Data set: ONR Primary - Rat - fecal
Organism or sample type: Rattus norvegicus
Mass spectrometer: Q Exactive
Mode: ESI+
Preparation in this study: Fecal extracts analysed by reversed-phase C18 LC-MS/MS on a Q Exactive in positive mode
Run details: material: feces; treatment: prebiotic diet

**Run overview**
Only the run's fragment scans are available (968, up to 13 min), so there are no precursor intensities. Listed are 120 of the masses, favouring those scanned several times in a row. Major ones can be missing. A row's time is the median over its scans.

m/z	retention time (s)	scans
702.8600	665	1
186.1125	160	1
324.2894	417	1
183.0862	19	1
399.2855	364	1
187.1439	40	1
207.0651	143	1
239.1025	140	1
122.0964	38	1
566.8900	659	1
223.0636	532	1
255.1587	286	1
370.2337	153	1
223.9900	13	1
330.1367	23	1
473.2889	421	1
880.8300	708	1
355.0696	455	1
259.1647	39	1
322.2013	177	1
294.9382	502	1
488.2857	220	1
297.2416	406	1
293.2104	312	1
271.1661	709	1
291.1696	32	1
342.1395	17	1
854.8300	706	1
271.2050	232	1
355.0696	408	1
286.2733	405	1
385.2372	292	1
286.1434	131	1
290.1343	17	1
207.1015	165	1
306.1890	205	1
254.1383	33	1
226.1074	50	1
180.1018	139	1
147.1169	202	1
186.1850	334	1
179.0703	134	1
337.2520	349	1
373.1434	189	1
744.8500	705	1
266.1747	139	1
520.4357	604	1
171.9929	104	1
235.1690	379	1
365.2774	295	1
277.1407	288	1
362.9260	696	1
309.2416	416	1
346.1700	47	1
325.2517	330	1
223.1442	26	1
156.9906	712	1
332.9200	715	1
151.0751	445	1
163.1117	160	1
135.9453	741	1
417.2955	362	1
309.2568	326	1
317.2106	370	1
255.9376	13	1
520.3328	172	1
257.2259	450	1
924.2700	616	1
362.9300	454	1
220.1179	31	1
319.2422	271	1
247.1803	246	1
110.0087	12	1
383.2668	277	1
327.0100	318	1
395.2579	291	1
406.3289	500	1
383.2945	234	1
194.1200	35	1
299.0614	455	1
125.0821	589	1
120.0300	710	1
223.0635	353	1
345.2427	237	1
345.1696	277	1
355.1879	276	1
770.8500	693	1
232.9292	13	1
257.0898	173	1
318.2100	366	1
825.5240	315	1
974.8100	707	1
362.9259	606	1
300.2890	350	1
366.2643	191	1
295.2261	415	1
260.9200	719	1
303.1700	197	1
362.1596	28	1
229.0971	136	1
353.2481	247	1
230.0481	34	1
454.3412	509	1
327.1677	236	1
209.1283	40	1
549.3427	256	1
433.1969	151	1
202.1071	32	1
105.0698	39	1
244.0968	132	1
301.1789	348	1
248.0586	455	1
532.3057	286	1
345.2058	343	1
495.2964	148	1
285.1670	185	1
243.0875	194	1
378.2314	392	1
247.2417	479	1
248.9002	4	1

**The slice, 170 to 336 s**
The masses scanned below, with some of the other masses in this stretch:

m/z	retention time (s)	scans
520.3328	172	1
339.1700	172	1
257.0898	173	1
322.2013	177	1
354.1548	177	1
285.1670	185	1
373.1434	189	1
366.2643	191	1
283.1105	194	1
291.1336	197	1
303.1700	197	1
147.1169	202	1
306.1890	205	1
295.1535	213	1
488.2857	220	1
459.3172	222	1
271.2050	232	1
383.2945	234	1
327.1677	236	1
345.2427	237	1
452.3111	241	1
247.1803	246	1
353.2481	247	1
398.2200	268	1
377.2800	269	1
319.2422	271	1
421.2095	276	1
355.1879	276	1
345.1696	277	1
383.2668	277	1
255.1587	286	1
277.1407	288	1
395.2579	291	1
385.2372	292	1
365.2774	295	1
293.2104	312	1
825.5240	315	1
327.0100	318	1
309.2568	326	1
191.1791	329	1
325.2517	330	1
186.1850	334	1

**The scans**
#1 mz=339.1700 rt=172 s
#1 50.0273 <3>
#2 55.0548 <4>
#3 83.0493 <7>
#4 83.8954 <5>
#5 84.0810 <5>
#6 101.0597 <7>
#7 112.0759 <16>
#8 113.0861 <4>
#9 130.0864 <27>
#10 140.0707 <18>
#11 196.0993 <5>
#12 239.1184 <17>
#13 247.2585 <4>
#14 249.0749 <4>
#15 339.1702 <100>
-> Best ion formula, uncertain: C20H23N2O3+. (p = 0.90).
Peak assignments:
  339.1702 C20H23N2O3+ (precursor)
  239.1184 C15H15N2O+
  196.0993 C13H12N2+•
  140.0707 C7H10NO2+
  130.0864 C6H12NO2+
  112.0759 C6H10NO+
  101.0597 C5H9O2+
  84.0810 C5H10N+
  83.0493 C5H7O+
  55.0548 C4H7+

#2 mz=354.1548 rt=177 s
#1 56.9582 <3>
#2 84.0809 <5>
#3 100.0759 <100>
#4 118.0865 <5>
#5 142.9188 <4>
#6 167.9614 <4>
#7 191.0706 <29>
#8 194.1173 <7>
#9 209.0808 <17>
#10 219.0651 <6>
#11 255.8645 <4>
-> Ion C17H24NO7+, likely [M+H]+ of C17H23NO7; structure open. (p = 0.71). Class: Carboxylic acids and derivatives.
Peak assignments:
  219.0651 C12H11O4+
  209.0808 C11H13O4+
  194.1173 C11H16NO2+
  191.0706 C11H11O3+
  118.0865 C5H12NO2+
  100.0759 C5H10NO+
  84.0809 C5H10N+

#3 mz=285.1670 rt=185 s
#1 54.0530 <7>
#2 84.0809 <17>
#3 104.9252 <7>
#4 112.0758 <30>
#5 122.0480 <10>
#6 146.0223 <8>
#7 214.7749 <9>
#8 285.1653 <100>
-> Small ions: 112.0758 C6H10NO+, 84.0809 C5H10N+. Possible markers: 84.0809 (lysine or pipecolate immonium).

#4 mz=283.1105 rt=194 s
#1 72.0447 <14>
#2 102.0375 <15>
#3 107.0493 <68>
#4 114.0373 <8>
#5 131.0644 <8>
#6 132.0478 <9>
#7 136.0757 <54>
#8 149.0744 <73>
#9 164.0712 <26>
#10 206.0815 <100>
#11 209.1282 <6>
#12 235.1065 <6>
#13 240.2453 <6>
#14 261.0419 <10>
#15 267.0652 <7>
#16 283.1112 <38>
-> Ion C13H19N2O3S+, likely [M+H]+ of C13H18N2O3S; structure open. (p = 0.98).
Structure candidates for C13H18N2O3S [M+H]+, most likely first:
  O=C(CCN=C(O)Cc1ccc(O)cc1)NCCS (in silico): 0.12
  something else: 0.88
Peak assignments:
  283.1112 C13H19N2O3S+ (precursor)
  209.1282 C11H17N2O2+ (C2H2OS lost)
  206.0815 C11H12NO3+ (C2H7NS lost)
  164.0712 C9H10NO2+
  149.0744 C5H13N2OS+
  136.0757 C8H10NO+
  132.0478 C5H10NOS+
  131.0644 C5H11N2S+
  114.0373 C5H8NS+
  107.0493 C7H7O+
  102.0375 C4H8NS+
  72.0447 C3H6NO+

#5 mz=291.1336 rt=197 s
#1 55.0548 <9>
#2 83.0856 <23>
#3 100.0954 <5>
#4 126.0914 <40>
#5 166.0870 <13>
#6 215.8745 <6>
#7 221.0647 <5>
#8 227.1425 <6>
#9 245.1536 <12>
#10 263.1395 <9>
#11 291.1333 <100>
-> The ion is C15H19N2O4+. (p = 0.99).
Peak assignments:
  291.1333 C15H19N2O4+ (precursor)
  263.1395 C14H19N2O3+ (CO lost)
  166.0870 C9H12NO2+
  126.0914 C7H12NO+
  83.0856 C6H11+
  55.0548 C4H7+

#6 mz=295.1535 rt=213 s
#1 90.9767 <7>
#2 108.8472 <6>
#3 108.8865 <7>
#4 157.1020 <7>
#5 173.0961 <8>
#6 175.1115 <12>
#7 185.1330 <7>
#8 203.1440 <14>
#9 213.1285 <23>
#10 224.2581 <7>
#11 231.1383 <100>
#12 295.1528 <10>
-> Ion C16H23O5+, likely [M+H]+ of C16H22O5; structure open. (p = 0.92).
Structure candidates for C16H22O5 [M+H]+, most likely first:
  CC1=C(C=O)OC2OC3(C)CCC4C(C)CCC1C24OO3: 0.26
  CC=C1C(=O)OC2OC3(C)CCC4C(C)CCC1C24OO3: 0.07
  CC1CCC2C(C)C(=O)OC3OC4(C)CCC1C32C(=O)O4: 0.06
  CC1=C2CC(O)C(C)(O)C2C(C)C2C(C)C(=O)OC2C1=O: 0.05
  something else: 0.56
Peak assignments:
  295.1528 C16H23O5+ (precursor)
  231.1383 C15H19O2+ (CH2O2 + H2O lost)
  203.1440 C14H19O+ (C2H4O4 lost)
  185.1330 C14H17+
  175.1115 C12H15O+
  173.0961 C12H13O+
  157.1020 C12H13+

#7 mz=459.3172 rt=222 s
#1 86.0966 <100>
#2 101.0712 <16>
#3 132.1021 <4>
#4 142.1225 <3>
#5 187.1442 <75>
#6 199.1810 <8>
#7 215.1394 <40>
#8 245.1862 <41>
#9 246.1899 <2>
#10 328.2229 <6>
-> Ion C22H43N4O6+, likely [M+H]+ of C22H42N4O6; structure open. (p = 0.99).
Peak assignments:
  328.2229 C16H30N3O4+
  245.1862 C12H25N2O3+
  215.1394 C10H19N2O3+
  199.1810 C11H23N2O+
  187.1442 C9H19N2O2+
  132.1021 C6H14NO2+
  101.0712 C4H9N2O+
  86.0966 C5H12N+

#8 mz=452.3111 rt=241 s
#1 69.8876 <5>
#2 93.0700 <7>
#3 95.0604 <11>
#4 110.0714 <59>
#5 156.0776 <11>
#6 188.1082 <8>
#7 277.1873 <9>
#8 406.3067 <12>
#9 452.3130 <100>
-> Ion C24H42N3O5+, likely [M+H]+ of C24H41N3O5; structure open. (p = 0.96). Class: Carboxylic acids and derivatives.
Structure candidates for C24H41N3O5 [M+H]+, most likely first:
  O=C(O)CCCCCCCCCCCCCCCCC(=O)NC(Cc1cnc[nH]1)C(=O)O (in silico): 0.13
  O=C(CCCCCCCC1OC1CCCCCCCCO)NC(Cc1cnc[nH]1)C(=O)O (in silico): 0.06
  something else: 0.81
Peak assignments:
  452.3130 C24H42N3O5+ (precursor)
  406.3067 C23H40N3O3+ (CH2O2 lost)
  156.0776 C6H10N3O2+
  110.0714 C5H8N3+
  95.0604 C5H7N2+
  93.0700 C7H9+

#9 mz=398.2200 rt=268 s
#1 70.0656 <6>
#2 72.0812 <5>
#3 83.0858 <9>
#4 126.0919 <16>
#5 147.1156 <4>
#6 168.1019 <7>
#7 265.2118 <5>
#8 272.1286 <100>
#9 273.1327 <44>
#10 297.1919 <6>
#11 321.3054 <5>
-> Small ions: 126.0919 C7H12NO+, 83.0858 C6H11+, 72.0812 C4H10N+, 70.0656 C4H8N+.

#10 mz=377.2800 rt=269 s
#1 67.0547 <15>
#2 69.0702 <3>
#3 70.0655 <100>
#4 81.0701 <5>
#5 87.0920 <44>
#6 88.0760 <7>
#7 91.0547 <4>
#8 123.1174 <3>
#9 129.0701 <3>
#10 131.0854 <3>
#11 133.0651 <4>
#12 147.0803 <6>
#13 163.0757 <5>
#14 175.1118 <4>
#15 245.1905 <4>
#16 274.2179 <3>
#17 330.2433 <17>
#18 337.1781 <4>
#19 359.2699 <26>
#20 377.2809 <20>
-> The ion is C22H37N2O3+. (p = 0.91).
Peak assignments:
  377.2809 C22H37N2O3+ (precursor)
  359.2699 C22H35N2O2+ (H2O lost)
  330.2433 C21H32NO2+ (CH5NO lost)
  163.0757 C10H11O2+
  147.0803 C10H11O+
  88.0760 C4H10NO+
  87.0920 C4H11N2+
  81.0701 C6H9+
  70.0655 C4H8N+
  67.0547 C5H7+

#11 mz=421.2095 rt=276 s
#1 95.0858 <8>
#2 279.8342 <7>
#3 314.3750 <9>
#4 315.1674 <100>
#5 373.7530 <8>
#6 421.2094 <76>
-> The ion is C23H30N2NaO4+. (p = 0.95).
Structure candidates for C23H30N2O4 [M+Na]+, most likely first:
  COc1ccc(CCNC(=O)C2CCN(Cc3ccccc3O)CC2)cc1OC: 0.13
  something else: 0.87
Peak assignments:
  421.2094 C23H30N2NaO4+ (precursor)
  315.1674 C16H24N2NaO3+
  95.0858 C7H11+

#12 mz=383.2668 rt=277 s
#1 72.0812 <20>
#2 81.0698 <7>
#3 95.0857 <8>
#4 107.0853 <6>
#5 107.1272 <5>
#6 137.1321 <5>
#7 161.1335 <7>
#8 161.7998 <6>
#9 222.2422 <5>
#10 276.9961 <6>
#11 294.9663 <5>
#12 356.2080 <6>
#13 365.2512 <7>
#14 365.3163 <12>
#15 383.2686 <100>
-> The ion is C22H36N2NaO2+. Another ion of the same compound would help confirm this. (p = 0.96).
Peak assignments:
  383.2686 C22H36N2NaO2+ (precursor)
  161.1335 C12H17+
  137.1321 C10H17+
  107.0853 C8H11+
  95.0857 C7H11+
  81.0698 C6H9+
  72.0812 C4H10N+

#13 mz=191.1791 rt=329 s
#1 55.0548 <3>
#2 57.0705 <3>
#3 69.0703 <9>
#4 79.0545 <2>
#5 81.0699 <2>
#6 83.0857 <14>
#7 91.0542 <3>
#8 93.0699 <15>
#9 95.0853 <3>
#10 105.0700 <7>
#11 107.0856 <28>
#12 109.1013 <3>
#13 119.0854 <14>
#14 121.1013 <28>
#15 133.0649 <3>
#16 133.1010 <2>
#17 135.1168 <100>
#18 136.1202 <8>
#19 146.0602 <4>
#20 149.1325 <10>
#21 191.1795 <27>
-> The ion is C14H23+. (p = 1.00).
Peak assignments:
  191.1795 C14H23+ (precursor)
  149.1325 C11H17+ (C3H6 lost)
  135.1168 C10H15+ (C4H8 lost)
  121.1013 C9H13+ (C5H10 lost)
  119.0854 C9H11+ (C5H12 lost)
  107.0856 C8H11+ (C6H12 lost)
  105.0700 C8H9+ (C6H14 lost)
  93.0699 C7H9+ (C7H14 lost)
  83.0857 C6H11+
  69.0703 C5H9+

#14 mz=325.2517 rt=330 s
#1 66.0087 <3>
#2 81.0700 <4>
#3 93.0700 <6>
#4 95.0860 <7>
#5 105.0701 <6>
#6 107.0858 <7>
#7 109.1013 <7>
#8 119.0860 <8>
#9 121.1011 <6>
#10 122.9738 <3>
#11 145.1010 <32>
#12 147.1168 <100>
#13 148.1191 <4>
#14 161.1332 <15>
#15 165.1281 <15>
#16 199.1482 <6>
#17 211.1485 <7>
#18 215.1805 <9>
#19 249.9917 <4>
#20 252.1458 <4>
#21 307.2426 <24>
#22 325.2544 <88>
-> The ion is C23H33O+. (p = 0.99).
Peak assignments:
  325.2544 C23H33O+ (precursor)
  307.2426 C23H31+ (H2O lost)
  215.1805 C16H23+
  211.1485 C16H19+
  199.1482 C15H19+
  165.1281 C11H17O+
  161.1332 C12H17+
  147.1168 C11H15+
  145.1010 C11H13+
  121.1011 C9H13+
  119.0860 C9H11+
  109.1013 C8H13+
  107.0858 C8H11+
  105.0701 C8H9+
  95.0860 C7H11+
  93.0700 C7H9+
  81.0700 C6H9+

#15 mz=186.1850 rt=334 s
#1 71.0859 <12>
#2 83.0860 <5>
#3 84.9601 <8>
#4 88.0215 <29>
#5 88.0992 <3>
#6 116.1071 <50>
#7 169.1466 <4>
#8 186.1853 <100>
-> Ion C11H24NO+, likely [M+H]+ of C11H23NO; structure open. (p = 0.99).
Structure candidates for C11H23NO [M+H]+, most likely first:
  CCC(C)CNC(=O)C(C)C(C)C (in silico): 0.12
  N-[(2S)-2-methylbutyl]hexanamide, CCCCCC(=O)NCC(C)CC: 0.08
  3-methyl-N-(2-methylbutyl)pentanamide, CCC(C)CNC(=O)CC(C)CC: 0.08
  N-pentylhexanamide, CCCCCNC(=O)CCCCC: 0.07
  something else: 0.65
Peak assignments:
  186.1853 C11H24NO+ (precursor)
  116.1071 C6H14NO+ (C5H10 lost)
  83.0860 C6H11+
  71.0859 C5H11+

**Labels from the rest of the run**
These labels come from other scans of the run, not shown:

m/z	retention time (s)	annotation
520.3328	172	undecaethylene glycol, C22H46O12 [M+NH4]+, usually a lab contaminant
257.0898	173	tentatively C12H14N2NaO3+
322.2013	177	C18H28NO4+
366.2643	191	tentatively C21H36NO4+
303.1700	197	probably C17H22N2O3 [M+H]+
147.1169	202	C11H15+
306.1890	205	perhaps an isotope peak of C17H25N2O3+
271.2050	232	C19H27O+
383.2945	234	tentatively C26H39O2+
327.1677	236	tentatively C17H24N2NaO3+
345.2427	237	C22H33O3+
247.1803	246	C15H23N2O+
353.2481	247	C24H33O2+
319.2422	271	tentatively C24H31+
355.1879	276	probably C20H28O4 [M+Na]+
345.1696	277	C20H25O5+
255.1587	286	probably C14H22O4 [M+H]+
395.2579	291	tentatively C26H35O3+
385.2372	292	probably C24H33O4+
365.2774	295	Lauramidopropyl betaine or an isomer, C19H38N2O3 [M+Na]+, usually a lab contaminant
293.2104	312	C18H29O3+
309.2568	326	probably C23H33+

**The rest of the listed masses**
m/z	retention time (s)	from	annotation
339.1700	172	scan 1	tentatively C20H23N2O3+
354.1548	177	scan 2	probably C17H23NO7 [M+H]+
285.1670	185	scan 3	not assigned
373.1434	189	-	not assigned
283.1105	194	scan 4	probably C13H18N2O3S [M+H]+
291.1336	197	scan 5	C15H19N2O4+
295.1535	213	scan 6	probably C16H22O5 [M+H]+
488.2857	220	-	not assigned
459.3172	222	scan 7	probably C22H42N4O6 [M+H]+
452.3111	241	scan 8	probably C24H41N3O5 [M+H]+
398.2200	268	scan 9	not assigned
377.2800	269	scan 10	C22H37N2O3+
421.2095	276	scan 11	C23H30N2NaO4+
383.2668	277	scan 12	probably C22H36N2NaO2+
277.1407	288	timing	probably [M+Na]+ of the molecule that gives 255.1587 (C14H22O4)
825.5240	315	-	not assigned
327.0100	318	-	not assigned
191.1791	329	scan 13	C14H23+
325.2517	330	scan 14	C23H33O+
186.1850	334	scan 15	probably C11H23NO [M+H]+

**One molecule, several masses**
- At 286 s, 2 masses probably come from one molecule, C14H22O4: 255.1587 [M+H]+ and 277.1407 [M+Na]+.